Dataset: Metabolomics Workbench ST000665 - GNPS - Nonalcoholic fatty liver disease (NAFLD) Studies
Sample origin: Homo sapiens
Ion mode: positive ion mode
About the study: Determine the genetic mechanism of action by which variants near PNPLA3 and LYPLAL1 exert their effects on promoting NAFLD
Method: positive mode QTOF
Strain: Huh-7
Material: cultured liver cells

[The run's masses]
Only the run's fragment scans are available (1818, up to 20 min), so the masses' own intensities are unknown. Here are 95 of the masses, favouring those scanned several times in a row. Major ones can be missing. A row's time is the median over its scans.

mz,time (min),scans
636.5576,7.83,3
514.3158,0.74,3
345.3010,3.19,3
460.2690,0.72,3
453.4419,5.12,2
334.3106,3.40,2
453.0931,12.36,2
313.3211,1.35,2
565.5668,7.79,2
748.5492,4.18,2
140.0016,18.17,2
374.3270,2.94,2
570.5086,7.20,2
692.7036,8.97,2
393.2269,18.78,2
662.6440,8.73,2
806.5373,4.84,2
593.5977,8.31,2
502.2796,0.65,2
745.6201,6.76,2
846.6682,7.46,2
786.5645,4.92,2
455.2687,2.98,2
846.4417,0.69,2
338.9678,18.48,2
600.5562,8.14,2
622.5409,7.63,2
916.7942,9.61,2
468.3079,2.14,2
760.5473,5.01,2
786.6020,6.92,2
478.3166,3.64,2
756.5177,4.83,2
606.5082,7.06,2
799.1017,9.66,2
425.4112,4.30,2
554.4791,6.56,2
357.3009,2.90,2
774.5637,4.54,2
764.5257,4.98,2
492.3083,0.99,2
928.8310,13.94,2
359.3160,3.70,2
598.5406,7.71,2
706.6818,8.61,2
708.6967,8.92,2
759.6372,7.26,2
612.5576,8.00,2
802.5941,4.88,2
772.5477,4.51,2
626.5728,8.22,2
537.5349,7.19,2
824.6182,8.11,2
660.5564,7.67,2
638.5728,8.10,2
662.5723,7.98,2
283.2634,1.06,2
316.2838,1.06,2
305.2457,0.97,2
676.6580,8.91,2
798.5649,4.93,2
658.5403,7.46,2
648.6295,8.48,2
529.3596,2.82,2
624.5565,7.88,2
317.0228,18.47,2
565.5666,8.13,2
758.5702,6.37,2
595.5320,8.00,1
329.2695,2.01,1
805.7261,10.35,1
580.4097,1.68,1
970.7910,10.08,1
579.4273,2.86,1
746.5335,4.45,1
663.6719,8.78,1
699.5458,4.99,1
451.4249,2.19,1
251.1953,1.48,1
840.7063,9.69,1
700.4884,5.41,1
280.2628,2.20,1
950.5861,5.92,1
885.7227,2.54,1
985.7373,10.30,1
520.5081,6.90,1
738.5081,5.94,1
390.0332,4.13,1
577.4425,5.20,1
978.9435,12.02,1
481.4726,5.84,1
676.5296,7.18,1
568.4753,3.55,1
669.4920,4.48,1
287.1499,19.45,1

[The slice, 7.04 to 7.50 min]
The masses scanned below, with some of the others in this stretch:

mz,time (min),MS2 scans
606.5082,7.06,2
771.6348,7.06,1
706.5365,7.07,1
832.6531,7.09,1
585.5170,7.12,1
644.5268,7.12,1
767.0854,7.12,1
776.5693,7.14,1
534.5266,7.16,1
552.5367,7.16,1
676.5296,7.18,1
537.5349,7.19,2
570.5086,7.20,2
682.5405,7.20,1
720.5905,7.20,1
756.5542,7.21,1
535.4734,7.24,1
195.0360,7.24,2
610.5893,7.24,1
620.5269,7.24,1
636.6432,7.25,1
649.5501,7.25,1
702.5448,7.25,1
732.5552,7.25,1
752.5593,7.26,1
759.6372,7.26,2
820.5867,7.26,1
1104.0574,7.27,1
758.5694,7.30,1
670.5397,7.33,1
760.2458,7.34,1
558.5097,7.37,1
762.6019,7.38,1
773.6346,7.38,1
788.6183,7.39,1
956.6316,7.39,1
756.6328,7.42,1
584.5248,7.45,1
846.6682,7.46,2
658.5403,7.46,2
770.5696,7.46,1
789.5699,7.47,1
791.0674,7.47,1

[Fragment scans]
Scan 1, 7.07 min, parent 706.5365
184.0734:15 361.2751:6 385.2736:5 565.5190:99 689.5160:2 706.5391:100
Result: Ion formula C38H77NO8P+; adduct and structure open. Class: Glycerophospholipids.
Fragment ions:
- 184.0734: C5H15NO4P+
- 361.2751: C23H37O3+
- 565.5190: C36H69O4+
- 706.5391: C38H77NO8P+ (precursor)

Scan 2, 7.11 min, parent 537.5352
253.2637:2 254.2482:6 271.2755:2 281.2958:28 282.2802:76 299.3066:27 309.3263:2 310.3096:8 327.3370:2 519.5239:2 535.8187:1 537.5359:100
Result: Tentatively N-[2-(hexadecanoylamino)ethyl]hexadecanamide, CCCCCCCCCCCCCCCC(=O)NCCNC(=O)CCCCCCCCCCCCCCC or a related isomer (C34H68N2O2, [M+H]+).
Fragment ions:
- 254.2482: C16H32NO+
- 281.2958: C18H37N2+
- 282.2802: C18H36NO+
- 299.3066: C18H39N2O+
- 310.3096: C20H40NO+
- 537.5359: C34H69N2O2+ (precursor)

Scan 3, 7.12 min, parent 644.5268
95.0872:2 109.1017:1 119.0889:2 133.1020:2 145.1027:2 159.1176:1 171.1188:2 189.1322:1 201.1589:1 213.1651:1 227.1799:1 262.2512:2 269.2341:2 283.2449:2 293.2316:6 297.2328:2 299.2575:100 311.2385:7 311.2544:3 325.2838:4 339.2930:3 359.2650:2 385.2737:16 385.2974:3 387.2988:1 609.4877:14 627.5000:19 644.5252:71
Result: Lipid: DG 15:0_22:6 (C40H66O5, [M+NH4]+).
Fragment ions:
- 293.2316: C15H33O5+
- 299.2575: C18H35O3+
- 311.2385: C22H31O+
- 385.2737: C25H37O3+
- 609.4877: C40H65O4+
- 627.5000: C40H67O5+
- 644.5252: C40H70NO5+ (precursor)

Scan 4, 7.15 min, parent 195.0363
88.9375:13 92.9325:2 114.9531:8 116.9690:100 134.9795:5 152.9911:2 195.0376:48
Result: Likely inorganic or metal-containing ion.

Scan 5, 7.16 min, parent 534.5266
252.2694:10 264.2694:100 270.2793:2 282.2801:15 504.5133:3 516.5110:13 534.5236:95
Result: Ion formula C35H68NO2+; adduct and structure open. Class: Sphingolipids.
Fragment ions:
- 252.2694: C17H34N+
- 264.2694: C18H34N+
- 282.2801: C18H36NO+
- 534.5236: C35H68NO2+ (precursor)

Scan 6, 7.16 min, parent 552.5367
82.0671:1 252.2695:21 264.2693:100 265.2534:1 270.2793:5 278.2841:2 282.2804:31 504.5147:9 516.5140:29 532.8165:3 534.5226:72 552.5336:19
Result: Lipid: Cer 18:1;O2/17:0 (C35H69NO3, [M+H]+).
Fragment ions:
- 252.2695: C17H34N+
- 264.2693: C18H34N+
- 270.2793: C17H36NO+
- 282.2804: C18H36NO+
- 504.5147: C34H66NO+
- 516.5140: C35H66NO+
- 534.5226: C35H68NO2+
- 552.5336: C35H70NO3+ (precursor)

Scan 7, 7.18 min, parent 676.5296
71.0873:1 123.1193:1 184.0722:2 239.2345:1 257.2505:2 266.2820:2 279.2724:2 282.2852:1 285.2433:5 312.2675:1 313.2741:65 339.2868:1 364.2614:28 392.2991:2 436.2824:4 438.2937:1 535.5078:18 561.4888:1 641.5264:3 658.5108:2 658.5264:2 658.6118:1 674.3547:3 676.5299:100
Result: C37H74NO7P, [M+H]+: PE O-32:1 or an isomer (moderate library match). Only the total of carbons and double bonds is known.
Fragment ions:
- 285.2433: C17H33O3+
- 313.2741: C19H37O3+
- 364.2614: C18H39NO4P+
- 676.5299: C37H75NO7P+ (precursor)

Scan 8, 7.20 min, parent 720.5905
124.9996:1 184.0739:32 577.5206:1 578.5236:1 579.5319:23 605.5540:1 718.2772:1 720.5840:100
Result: [M+H]+ of PC O-32:0, C40H82NO7P (rule-based lipid annotation).
Fragment ions:
- 184.0739: C5H15NO4P+
- 720.5840: C40H83NO7P+ (precursor)

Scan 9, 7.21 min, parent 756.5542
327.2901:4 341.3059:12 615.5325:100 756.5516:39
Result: Ion formula C42H79NO8P+; adduct and structure open. Class: Glycerophospholipids.
Fragment ions:
- 341.3059: C21H41O3+
- 615.5325: C40H71O4+
- 756.5516: C42H79NO8P+ (precursor)

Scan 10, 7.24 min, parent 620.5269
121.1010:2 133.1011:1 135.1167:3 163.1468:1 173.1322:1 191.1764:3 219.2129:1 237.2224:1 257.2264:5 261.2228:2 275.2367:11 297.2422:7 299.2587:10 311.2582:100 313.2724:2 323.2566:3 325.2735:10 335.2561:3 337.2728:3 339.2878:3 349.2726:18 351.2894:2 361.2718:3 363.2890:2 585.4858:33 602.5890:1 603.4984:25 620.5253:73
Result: The fragments point to diacylglycerol: DG 16:1_19:3, C38H66O5, [M+NH4]+.
Fragment ions:
- 257.2264: C19H29+
- 275.2367: C19H31O+
- 297.2422: C18H33O3+
- 299.2587: C18H35O3+
- 311.2582: C19H35O3+
- 325.2735: C20H37O3+
- 349.2726: C22H37O3+
- 585.4858: C38H65O4+
- 603.4984: C38H67O5+
- 620.5253: C38H70NO5+ (precursor)

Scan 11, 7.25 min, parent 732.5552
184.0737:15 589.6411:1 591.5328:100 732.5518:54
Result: Ion formula C40H79NO8P+; adduct and structure open. Class: Glycerophospholipids.
Fragment ions:
- 184.0737: C5H15NO4P+
- 591.5328: C38H71O4+
- 732.5518: C40H79NO8P+ (precursor)

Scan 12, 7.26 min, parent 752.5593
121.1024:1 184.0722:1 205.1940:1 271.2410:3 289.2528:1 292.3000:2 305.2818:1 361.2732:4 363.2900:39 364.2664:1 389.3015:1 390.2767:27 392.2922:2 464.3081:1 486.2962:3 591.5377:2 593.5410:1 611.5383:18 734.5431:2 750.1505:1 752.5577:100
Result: C43H79NO7P+; most likely C43H78NO7P as [M+H]+. No structure assigned.
Fragment ions:
- 292.3000: C20H38N+
- 361.2732: C23H37O3+
- 363.2900: C23H39O3+
- 390.2767: C20H41NO4P+
- 392.2922: C20H43NO4P+
- 486.2962: C25H45NO6P+
- 591.5377: C38H71O4+
- 611.5383: C41H71O3+
- 752.5577: C43H79NO7P+ (precursor)

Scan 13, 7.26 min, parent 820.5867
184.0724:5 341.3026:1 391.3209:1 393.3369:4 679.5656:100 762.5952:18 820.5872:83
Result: phosphatidylethanolamine; PE 42:6; C47H82NO8P; [M+H]+. Sum composition; the individual chains are not resolved.
Fragment ions:
- 393.3369: C25H45O3+
- 820.5872: C47H83NO8P+ (precursor)

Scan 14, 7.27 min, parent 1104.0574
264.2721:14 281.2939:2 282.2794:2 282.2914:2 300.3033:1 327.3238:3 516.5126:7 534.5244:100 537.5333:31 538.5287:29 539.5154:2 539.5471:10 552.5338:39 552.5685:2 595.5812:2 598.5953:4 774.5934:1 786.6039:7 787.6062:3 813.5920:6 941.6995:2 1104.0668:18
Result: Ion formula probably C70H139N2O6+. Some main peaks are unassigned, so the spectrum may be mixed.

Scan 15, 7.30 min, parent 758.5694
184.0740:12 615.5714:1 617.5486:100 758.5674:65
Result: Ion formula C42H81NO8P+; adduct and structure open. Class: Glycerophospholipids.
Fragment ions:
- 184.0740: C5H15NO4P+
- 617.5486: C40H73O4+
- 758.5674: C42H81NO8P+ (precursor)

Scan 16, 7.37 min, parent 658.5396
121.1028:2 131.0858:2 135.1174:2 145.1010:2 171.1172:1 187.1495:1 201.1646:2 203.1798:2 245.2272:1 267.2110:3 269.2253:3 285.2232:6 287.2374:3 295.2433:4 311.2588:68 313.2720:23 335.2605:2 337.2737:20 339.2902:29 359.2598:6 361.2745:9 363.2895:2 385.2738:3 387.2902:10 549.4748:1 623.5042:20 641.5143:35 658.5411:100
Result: [M+NH4]+ of DG 38:6, C41H68O5 (rule-based lipid annotation). Sum composition; the individual chains are not resolved.
Fragment ions:
- 267.2110: C20H27+
- 285.2232: C20H29O+
- 287.2374: C20H31O+
- 295.2433: C22H31+
- 311.2588: C19H35O3+
- 337.2737: C21H37O3+
- 339.2902: C21H39O3+
- 359.2598: C23H35O3+
- 361.2745: C23H37O3+
- 385.2738: C25H37O3+
- 387.2902: C25H39O3+
- 623.5042: C41H67O4+
- 641.5143: C41H69O5+
- 658.5411: C41H72NO5+ (precursor)

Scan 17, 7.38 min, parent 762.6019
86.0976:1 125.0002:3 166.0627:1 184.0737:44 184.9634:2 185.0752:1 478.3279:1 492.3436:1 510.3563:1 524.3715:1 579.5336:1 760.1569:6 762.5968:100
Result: [M+H]+ of PC 34:0, C42H84NO8P (rule-based lipid annotation).
Fragment ions:
- 125.0002: C2H6O4P+
- 184.0737: C5H15NO4P+
- 762.5968: C42H85NO8P+ (precursor)

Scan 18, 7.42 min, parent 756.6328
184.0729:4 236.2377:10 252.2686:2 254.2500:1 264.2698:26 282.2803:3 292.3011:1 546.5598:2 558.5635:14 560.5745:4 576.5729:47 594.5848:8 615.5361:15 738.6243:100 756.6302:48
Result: C44H86NO8+; most likely C44H85NO8 as [M+H]+. No structure assigned. Class: Sphingolipids.
Fragment ions:
- 236.2377: C16H30N+
- 264.2698: C18H34N+
- 558.5635: C38H72NO+
- 576.5729: C38H74NO2+
- 594.5848: C38H76NO3+
- 738.6243: C44H84NO7+
- 756.6302: C44H86NO8+ (precursor)

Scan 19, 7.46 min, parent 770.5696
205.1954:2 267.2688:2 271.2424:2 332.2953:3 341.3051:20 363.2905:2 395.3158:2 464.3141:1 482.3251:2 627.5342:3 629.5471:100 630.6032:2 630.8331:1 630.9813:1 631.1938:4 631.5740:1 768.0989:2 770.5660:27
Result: Level 3: PE 38:3 | C43H80NO8P | [M+H]+.
Fragment ions:
- 341.3051: C21H41O3+
- 770.5660: C43H81NO8P+ (precursor)

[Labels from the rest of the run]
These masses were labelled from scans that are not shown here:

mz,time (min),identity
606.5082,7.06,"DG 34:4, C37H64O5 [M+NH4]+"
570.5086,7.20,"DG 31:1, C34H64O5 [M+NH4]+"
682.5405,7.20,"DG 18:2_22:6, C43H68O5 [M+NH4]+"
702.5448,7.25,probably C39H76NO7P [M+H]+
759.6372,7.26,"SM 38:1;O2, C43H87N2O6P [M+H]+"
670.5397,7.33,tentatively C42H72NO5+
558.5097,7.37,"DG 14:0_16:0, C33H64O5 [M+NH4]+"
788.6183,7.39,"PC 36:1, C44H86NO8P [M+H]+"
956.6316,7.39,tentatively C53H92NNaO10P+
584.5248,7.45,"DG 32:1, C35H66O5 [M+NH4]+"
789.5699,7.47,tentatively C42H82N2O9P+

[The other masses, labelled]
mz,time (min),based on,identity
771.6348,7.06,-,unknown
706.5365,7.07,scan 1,C38H77NO8P+
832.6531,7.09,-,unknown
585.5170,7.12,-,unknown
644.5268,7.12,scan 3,"DG 15:0_22:6, C40H66O5 [M+NH4]+"
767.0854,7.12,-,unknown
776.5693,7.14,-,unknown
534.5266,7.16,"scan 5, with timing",probably [M+H-H2O]+ of the molecule that gives 552.5367 (Cer 18:1;O2/17:0)
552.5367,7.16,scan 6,"Cer 18:1;O2/17:0, C35H69NO3 [M+H]+"
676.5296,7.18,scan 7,"tentatively PE O-32:1 or an isomer, C37H74NO7P [M+H]+"
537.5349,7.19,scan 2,"tentatively N-[2-(hexadecanoylamino)ethyl]hexadecanamide or an isomer, C34H68N2O2 [M+H]+, usually a lab contaminant"
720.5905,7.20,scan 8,"PC O-32:0, C40H82NO7P [M+H]+"
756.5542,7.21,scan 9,C42H79NO8P+
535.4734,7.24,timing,probably [M+H-H2O]+ of the molecule that gives 570.5086 (DG 31:1)
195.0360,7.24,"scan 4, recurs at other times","probably an inorganic or metal-containing ion (perhaps background, or a peak's tail)"
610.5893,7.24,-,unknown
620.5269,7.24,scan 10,"DG 16:1_19:3, C38H66O5 [M+NH4]+"
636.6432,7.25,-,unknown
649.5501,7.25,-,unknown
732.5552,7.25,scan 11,C40H79NO8P+
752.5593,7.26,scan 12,probably C43H78NO7P [M+H]+
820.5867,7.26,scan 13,"PE 42:6, C47H82NO8P [M+H]+"
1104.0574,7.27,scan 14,tentatively C70H139N2O6+ (the spectrum may be mixed)
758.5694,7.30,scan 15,C42H81NO8P+
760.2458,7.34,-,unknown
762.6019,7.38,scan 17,"PC 34:0, C42H84NO8P [M+H]+"
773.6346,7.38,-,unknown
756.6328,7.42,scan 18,probably C44H85NO8 [M+H]+
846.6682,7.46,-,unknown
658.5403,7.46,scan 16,"DG 38:6, C41H68O5 [M+NH4]+"
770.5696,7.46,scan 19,"PE 38:3, C43H80NO8P [M+H]+"
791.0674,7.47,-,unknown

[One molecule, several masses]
- At 7.16 min, 2 masses probably come from one molecule, Cer 18:1;O2/17:0 (C35H69NO3): 552.5367 [M+H]+ and 534.5266 [M+H-H2O]+.
- At 7.20 min, 2 masses probably come from one molecule, DG 31:1 (C34H64O5): 570.5086 [M+NH4]+ and 535.4734 [M+H-H2O]+.